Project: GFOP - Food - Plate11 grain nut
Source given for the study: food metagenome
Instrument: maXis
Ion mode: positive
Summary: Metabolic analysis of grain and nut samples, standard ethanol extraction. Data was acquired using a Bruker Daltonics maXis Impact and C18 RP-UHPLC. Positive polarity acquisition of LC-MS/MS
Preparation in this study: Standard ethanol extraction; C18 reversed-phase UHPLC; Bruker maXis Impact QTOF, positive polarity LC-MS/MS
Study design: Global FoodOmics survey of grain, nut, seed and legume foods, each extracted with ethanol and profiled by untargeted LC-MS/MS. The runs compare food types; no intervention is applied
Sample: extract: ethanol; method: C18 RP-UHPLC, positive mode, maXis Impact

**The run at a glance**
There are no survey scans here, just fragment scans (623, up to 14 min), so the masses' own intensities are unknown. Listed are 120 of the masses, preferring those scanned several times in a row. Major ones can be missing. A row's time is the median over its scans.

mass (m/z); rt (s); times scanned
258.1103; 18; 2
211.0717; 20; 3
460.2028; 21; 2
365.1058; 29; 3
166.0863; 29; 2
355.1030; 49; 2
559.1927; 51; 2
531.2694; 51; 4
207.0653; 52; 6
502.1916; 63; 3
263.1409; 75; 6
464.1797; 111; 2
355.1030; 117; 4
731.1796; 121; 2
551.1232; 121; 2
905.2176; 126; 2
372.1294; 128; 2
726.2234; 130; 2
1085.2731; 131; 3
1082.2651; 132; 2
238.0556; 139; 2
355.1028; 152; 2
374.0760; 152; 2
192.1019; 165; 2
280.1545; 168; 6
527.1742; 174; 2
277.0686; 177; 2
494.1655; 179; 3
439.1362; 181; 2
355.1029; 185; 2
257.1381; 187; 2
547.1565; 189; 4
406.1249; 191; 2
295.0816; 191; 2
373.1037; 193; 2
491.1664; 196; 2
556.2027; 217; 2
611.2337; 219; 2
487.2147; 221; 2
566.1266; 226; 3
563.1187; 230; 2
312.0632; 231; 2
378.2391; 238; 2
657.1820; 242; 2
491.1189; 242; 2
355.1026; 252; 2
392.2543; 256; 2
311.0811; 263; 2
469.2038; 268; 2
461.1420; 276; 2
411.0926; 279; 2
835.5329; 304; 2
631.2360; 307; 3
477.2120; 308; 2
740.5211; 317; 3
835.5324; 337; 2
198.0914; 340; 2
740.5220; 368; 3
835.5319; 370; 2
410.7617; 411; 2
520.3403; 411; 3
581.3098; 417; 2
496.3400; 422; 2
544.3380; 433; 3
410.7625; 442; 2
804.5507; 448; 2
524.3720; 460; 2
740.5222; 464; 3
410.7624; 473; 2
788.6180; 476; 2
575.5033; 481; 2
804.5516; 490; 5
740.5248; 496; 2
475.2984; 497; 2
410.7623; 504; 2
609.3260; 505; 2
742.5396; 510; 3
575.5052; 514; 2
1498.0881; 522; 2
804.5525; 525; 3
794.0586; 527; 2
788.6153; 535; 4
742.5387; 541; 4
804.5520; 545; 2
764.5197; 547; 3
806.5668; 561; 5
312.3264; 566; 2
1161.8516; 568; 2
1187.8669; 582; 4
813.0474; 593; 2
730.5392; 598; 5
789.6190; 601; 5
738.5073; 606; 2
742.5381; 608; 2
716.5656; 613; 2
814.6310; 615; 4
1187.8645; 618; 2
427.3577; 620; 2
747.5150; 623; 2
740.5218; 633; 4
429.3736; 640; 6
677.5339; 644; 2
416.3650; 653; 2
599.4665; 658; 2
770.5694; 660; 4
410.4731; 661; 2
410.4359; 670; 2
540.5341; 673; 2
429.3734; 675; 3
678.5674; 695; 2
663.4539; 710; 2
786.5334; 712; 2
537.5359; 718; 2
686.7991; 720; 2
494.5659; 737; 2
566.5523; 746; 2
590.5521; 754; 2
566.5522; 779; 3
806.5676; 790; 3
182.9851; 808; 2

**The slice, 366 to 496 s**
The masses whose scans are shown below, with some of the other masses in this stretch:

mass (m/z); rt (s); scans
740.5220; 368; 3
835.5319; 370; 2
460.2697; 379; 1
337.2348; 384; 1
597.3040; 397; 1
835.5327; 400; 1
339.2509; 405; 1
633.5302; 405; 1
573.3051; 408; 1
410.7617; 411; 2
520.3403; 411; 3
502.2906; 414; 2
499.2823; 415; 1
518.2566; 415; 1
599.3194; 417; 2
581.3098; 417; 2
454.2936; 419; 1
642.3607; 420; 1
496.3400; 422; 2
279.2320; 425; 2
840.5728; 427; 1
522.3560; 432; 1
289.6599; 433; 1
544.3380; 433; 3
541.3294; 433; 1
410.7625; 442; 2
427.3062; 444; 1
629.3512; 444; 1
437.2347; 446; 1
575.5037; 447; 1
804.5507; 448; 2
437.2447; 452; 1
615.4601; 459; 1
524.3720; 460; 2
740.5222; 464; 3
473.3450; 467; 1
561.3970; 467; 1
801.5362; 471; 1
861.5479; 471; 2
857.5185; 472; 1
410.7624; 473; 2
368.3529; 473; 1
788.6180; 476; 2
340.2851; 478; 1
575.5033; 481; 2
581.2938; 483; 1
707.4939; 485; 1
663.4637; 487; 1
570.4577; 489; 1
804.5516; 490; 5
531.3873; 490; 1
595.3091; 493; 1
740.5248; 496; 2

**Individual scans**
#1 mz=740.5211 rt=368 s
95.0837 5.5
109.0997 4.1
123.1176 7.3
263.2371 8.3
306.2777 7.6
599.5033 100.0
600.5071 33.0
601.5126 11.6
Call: Fragment formulas: 599.5033 C39H67O4+, 263.2371 C18H31O+, 123.1176 C9H15+. Fragments are those of a phosphatidylethanolamine. Mass fits PE 36:4, C41H74NO8P, as [M+H]+.

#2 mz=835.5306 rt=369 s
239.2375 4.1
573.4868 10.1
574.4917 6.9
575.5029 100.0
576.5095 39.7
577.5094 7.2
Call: Fragment formulas: 575.5029 C37H67O4+, 573.4868 C37H65O4+. Likely formula C43H79O13P ([M+H]+, ion C43H80O13P+). Estimated probability 0.93. Likely class: Glycerophospholipids.

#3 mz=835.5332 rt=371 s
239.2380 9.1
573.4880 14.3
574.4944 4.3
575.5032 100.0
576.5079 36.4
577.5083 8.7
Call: Assigned product ions: 575.5032 C37H67O4+, 573.4880 C37H65O4+, 239.2380 C16H31O+. Likely formula C43H79O13P ([M+H]+, ion C43H80O13P+). Estimated probability 0.93. Likely class: Glycerophospholipids.

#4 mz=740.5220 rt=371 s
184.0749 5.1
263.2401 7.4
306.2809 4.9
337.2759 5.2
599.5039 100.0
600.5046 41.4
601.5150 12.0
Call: The ion is C41H75NO8P+. Estimated probability 1.00. Likely class: Glycerophospholipids.

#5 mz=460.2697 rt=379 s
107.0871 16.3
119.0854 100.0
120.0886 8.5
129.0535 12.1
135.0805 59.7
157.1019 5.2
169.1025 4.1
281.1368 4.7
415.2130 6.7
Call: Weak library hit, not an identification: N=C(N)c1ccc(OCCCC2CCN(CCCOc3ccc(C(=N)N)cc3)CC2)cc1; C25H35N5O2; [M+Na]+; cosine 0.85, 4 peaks. No formula scored well. Fragments with one fitting formula: 135.0805 C9H11O+, 119.0854 C9H11+.

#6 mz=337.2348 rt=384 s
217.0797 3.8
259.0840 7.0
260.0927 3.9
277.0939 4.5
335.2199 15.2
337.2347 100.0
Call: Ion formula probably C18H34NaO4+.

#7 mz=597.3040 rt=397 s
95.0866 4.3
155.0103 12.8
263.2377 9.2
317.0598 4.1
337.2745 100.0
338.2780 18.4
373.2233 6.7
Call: Tentatively the lipid LPI 18:2 (C27H49O12P, [M+H]+). Estimated probability 0.66.

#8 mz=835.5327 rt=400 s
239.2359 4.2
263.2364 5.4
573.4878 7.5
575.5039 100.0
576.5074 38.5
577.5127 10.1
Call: Likely formula C43H79O13P ([M+H]+, ion C43H80O13P+). Estimated probability 0.93. Likely class: Glycerophospholipids.

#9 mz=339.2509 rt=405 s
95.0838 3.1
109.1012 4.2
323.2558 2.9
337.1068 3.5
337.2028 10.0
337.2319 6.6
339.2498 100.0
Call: Ion formula probably C18H36NaO4+.

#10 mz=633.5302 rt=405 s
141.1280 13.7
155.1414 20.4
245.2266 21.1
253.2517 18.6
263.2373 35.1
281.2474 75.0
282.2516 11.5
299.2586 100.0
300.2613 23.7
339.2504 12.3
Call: The ion is C36H73O8+. Estimated probability 1.00. Likely class: Fatty Acyls.

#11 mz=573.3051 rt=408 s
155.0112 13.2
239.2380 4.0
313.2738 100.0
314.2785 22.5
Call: Likely the lipid LPI 16:0 (C25H49O12P, [M+H]+). Estimated probability 0.90.

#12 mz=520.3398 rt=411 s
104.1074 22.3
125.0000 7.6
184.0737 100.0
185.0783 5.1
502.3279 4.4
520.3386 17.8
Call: [M+H]+ of LPC 18:2, C26H50NO7P (rule-based lipid annotation).

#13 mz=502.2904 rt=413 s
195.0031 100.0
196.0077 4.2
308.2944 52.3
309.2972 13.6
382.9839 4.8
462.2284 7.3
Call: Likely formula C23H46NO7P ([M+Na]+, ion C23H46NNaO7P+). Estimated probability 0.81. Likely class: Glycerophospholipids.
Ranked candidates for C23H46NO7P [M+Na]+:
- GP-NAE 18:1, CCCCCCCCC=CCCCCCCCC(=O)NCCOP(=O)(O)OCC(O)CO 52%
- CCCCCCCCC=CCCCCCCCC(=O)C(CN)OP(=O)(O)OCC(O)CO 6%
- none of these 42%

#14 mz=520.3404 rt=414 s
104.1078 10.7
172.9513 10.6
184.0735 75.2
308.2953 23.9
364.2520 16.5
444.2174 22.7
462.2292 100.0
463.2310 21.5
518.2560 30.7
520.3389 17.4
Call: lysophosphatidylcholine; LPC 18:2; C26H50NO7P; [M+H]+.

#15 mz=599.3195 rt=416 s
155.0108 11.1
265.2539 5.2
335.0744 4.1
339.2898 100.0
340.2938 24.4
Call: Likely formula C27H51O12P ([M+H]+, ion C27H52O12P+). Estimated probability 0.99. Likely class: Glycerophospholipids.

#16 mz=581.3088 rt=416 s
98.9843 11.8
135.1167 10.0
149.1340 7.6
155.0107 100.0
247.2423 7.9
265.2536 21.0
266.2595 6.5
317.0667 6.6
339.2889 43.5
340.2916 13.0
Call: Appears at about the same time as scan 15, and together they fit one molecule, C27H51O12P, as [M+H]+ there and [M+H-H2O]+ here. Tentatively the lipid LPI 18:1 (C27H51O12P, [M+H-H2O]+). Estimated probability 0.53.

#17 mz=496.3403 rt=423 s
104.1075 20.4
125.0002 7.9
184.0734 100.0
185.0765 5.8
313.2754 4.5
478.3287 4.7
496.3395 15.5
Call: [M+H]+ of LPC 16:0, C24H50NO7P (rule-based lipid annotation).

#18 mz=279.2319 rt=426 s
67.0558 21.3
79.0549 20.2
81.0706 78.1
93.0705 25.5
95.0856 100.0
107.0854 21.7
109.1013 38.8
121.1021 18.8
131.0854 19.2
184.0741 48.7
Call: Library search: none. No formula scored well. Fragments with one fitting formula: 109.1013 C8H13+, 107.0854 C8H11+, 95.0856 C7H11+, 93.0705 C7H9+, 79.0549 C6H7+.

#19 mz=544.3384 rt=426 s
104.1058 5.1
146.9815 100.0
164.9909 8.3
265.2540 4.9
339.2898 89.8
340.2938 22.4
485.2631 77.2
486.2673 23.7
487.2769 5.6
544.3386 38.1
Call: Assigned ions: 485.2631 C23H43NaO7P+, 339.2898 C21H39O3+, 146.9815 C2H5NaO4P+. Likely formula C26H52NO7P ([M+Na]+, ion C26H52NNaO7P+). Estimated probability 0.96. Likely class: Glycerophospholipids.

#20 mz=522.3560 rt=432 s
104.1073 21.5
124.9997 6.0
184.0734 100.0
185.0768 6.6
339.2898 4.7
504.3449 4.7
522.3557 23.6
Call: Appears at about the same time as scan 19, and together they fit one molecule, C26H52NO7P, as [M+Na]+ there and [M+H]+ here. Lipid: LPC 18:1 (C26H52NO7P, [M+H]+).

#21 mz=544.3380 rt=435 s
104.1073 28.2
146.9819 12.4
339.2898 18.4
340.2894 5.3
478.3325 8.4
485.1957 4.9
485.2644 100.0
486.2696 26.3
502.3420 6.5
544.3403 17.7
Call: Elutes with scan 20, and the two masses fit one molecule, C26H52NO7P, as [M+H]+ there and [M+Na]+ here. So this ion is probably C26H52NNaO7P+.

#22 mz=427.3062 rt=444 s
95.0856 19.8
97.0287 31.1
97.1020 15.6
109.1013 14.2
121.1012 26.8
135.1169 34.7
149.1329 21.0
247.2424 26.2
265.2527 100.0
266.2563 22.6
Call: Peaks explained: 265.2527 C18H33O+, 135.1169 C10H15+, 97.0287 C5H5O2+. Ion formula probably C24H43O6+. Estimated probability 0.89.

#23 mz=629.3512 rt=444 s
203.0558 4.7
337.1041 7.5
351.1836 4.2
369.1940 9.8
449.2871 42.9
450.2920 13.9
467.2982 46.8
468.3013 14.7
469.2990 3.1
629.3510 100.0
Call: Likely formula C30H54O12 ([M+Na]+, ion C30H54NaO12+). Estimated probability 0.90.
Ranked candidates for C30H54O12 [M+Na]+:
- CCCCCCCCC=CCCCCCCCC(=O)OCC1OC(CO)(OC2OC(CO)C(O)C(O)C2O)C(O)C1O 8%
- CCCCCCCCC=CCCCCCCCC(=O)OC1C(O)C(CO)OC1(CO)OC1OC(CO)C(O)C(O)C1O 7%
- CCCCCCCCC=CCCCCCCCC(=O)OCC1OC(OC2OC(CO)C(O)C(O)C2O)C(O)C(O)C1O 6%
- CCCCCCCCC=CCCCCCCCC(=O)OCC1(OC2OC(CO)C(O)C(O)C2O)OC(CO)C(O)C1O 3%
- none of these 76%

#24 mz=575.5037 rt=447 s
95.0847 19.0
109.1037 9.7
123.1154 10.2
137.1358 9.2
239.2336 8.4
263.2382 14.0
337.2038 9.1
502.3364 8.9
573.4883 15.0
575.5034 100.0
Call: Ion formula probably C37H67O4+. This spectrum alone may not be enough to confirm it.

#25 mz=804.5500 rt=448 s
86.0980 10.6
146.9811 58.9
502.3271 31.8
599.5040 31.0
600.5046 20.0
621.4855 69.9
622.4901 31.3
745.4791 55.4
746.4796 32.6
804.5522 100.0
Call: Likely formula C44H80NO8P ([M+Na]+, ion C44H80NNaO8P+). Estimated probability 0.80. Likely class: Glycerophospholipids.

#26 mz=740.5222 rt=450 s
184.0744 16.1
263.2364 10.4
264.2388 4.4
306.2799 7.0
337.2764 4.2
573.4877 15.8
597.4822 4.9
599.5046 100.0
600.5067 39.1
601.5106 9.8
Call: The ion is C41H75NO8P+. Estimated probability 1.00. Likely class: Glycerophospholipids.

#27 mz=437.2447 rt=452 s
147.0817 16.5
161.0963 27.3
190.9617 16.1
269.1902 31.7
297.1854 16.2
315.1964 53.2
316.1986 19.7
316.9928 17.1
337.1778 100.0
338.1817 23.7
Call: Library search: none. No formula scored well.

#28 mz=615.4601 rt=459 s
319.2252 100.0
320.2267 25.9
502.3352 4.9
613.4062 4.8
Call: The ion is C36H64NaO6+. Another ion of the same compound would help confirm this. Estimated probability 0.97.

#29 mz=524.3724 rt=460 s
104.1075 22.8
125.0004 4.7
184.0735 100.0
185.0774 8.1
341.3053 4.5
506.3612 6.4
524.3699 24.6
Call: Fragments: 506.3612 C26H53NO6P+, 184.0735 C5H15NO4P+, 125.0004 C2H6O4P+, 104.1075 C5H14NO+. Fragments are those of a lysophosphatidylcholine. Mass fits LPC 18:0, C26H54NO7P, as [M+H]+.

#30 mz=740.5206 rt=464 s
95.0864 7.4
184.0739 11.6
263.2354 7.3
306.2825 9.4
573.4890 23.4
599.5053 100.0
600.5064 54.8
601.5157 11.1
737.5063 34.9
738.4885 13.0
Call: The ion is C41H75NO8P+. Estimated probability 1.00. Likely class: Glycerophospholipids.

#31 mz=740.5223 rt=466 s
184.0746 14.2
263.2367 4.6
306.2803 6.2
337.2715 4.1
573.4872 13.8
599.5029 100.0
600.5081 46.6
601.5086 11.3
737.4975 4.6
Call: The ion is C41H75NO8P+. Estimated probability 1.00. Likely class: Glycerophospholipids.

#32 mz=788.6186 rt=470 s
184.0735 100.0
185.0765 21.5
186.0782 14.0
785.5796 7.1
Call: Fragments are those of a phosphatidylcholine. Mass fits PC 36:1, C44H86NO8P, as [M+H]+.

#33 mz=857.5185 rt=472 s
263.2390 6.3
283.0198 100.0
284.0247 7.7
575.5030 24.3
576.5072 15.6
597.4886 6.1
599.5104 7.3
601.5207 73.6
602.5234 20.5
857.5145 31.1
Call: Likely formula C43H79O13P ([M+Na]+, ion C43H79NaO13P+). Estimated probability 0.97. Likely class: Glycerophospholipids.

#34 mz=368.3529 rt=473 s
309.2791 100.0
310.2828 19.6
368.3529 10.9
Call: Likely formula C23H46NO2 ([M]+, ion C23H46NO2+). Estimated probability 0.83.

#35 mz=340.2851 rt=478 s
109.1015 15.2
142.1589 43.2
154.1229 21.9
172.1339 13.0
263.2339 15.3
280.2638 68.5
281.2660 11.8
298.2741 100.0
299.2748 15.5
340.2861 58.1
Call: Fragments: 298.2741 C18H36NO2+, 280.2638 C18H34NO+, 154.1229 C9H16NO+, 142.1589 C9H20N+. The ion is C20H38NO3+. Estimated probability 0.99.

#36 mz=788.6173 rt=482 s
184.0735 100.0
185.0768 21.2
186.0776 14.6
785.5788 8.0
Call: Lipid: PC 36:1 (C44H86NO8P, [M+H]+).

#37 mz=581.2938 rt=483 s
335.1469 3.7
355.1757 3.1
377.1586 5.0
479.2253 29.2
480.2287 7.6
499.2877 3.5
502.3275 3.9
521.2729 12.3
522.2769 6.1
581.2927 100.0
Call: The ion is C28H46NaO11+. Estimated probability 0.90.

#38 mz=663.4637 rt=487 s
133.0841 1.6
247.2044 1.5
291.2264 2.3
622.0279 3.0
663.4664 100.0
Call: Ion formula probably C33H68NaO11+. Another ion of the same compound would help confirm this.

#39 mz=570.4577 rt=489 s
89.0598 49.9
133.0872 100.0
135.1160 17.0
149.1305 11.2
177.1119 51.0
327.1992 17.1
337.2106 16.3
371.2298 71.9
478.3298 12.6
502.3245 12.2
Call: The ion is C29H64NO9+. A better scan would help confirm this.

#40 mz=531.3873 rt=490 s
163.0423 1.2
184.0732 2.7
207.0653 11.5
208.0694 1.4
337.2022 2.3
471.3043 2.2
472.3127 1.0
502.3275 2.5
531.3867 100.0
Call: The ion is C27H56NaO8+. Another ion of the same compound would help confirm this.

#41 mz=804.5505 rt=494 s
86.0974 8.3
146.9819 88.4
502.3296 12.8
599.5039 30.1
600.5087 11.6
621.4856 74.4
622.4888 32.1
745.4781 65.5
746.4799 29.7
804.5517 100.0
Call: Likely formula C44H80NO8P ([M+Na]+, ion C44H80NNaO8P+). Estimated probability 0.80. Likely class: Glycerophospholipids.

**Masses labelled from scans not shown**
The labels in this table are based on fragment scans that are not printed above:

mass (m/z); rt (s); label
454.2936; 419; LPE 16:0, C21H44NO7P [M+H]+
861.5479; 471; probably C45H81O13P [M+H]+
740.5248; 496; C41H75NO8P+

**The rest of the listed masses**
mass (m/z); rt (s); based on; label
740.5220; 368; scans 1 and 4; PE 36:4, C41H74NO8P [M+H]+
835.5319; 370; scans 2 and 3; probably C43H79O13P [M+H]+
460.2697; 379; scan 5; no label
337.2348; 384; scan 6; tentatively C18H34NaO4+
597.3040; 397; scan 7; tentatively LPI 18:2, C27H49O12P [M+H]+
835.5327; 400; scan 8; probably C43H79O13P [M+H]+
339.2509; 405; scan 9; tentatively C18H36NaO4+
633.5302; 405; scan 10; C36H73O8+
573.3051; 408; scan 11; likely LPI 16:0, C25H49O12P [M+H]+
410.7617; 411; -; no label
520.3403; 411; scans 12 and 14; LPC 18:2, C26H50NO7P [M+H]+
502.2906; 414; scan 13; probably C23H46NO7P [M+Na]+
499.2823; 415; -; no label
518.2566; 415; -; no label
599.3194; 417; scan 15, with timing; probably [M+H]+ of the molecule that gives 581.3098 (tentatively LPI 18:1)
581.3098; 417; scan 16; tentatively LPI 18:1, C27H51O12P [M+H-H2O]+
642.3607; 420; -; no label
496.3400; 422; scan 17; LPC 16:0, C24H50NO7P [M+H]+
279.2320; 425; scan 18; no label
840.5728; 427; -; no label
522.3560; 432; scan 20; LPC 18:1, C26H52NO7P [M+H]+
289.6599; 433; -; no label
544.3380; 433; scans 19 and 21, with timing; probably [M+Na]+ of the molecule that gives 522.3560 (LPC 18:1)
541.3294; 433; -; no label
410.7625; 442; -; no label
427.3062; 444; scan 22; tentatively C24H43O6+
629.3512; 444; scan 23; probably C30H54O12 [M+Na]+
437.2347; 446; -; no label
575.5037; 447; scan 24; tentatively C37H67O4+
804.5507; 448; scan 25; probably C44H80NO8P [M+Na]+
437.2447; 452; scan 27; no label
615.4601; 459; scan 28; probably C36H64NaO6+
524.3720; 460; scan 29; LPC 18:0, C26H54NO7P [M+H]+
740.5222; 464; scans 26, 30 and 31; C41H75NO8P+
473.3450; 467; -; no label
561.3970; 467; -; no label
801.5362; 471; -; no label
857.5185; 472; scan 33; probably C43H79O13P [M+Na]+
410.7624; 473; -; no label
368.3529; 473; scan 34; probably C23H46NO2 [M]+
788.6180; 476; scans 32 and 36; PC 36:1, C44H86NO8P [M+H]+
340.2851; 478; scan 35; C20H38NO3+
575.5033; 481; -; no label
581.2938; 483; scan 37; C28H46NaO11+
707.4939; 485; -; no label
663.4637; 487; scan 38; tentatively C33H68NaO11+
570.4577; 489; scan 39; probably C29H64NO9+
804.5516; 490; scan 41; probably C44H80NO8P [M+Na]+
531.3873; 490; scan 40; probably C27H56NaO8+
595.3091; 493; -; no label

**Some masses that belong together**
- At 417 s, 2 masses probably come from one molecule, tentatively LPI 18:1 (C27H51O12P): 581.3098 [M+H-H2O]+ and 599.3194 [M+H]+.
- At 432 s, 2 masses probably come from one molecule, LPC 18:1 (C26H52NO7P): 522.3560 [M+H]+ and 544.3380 [M+Na]+.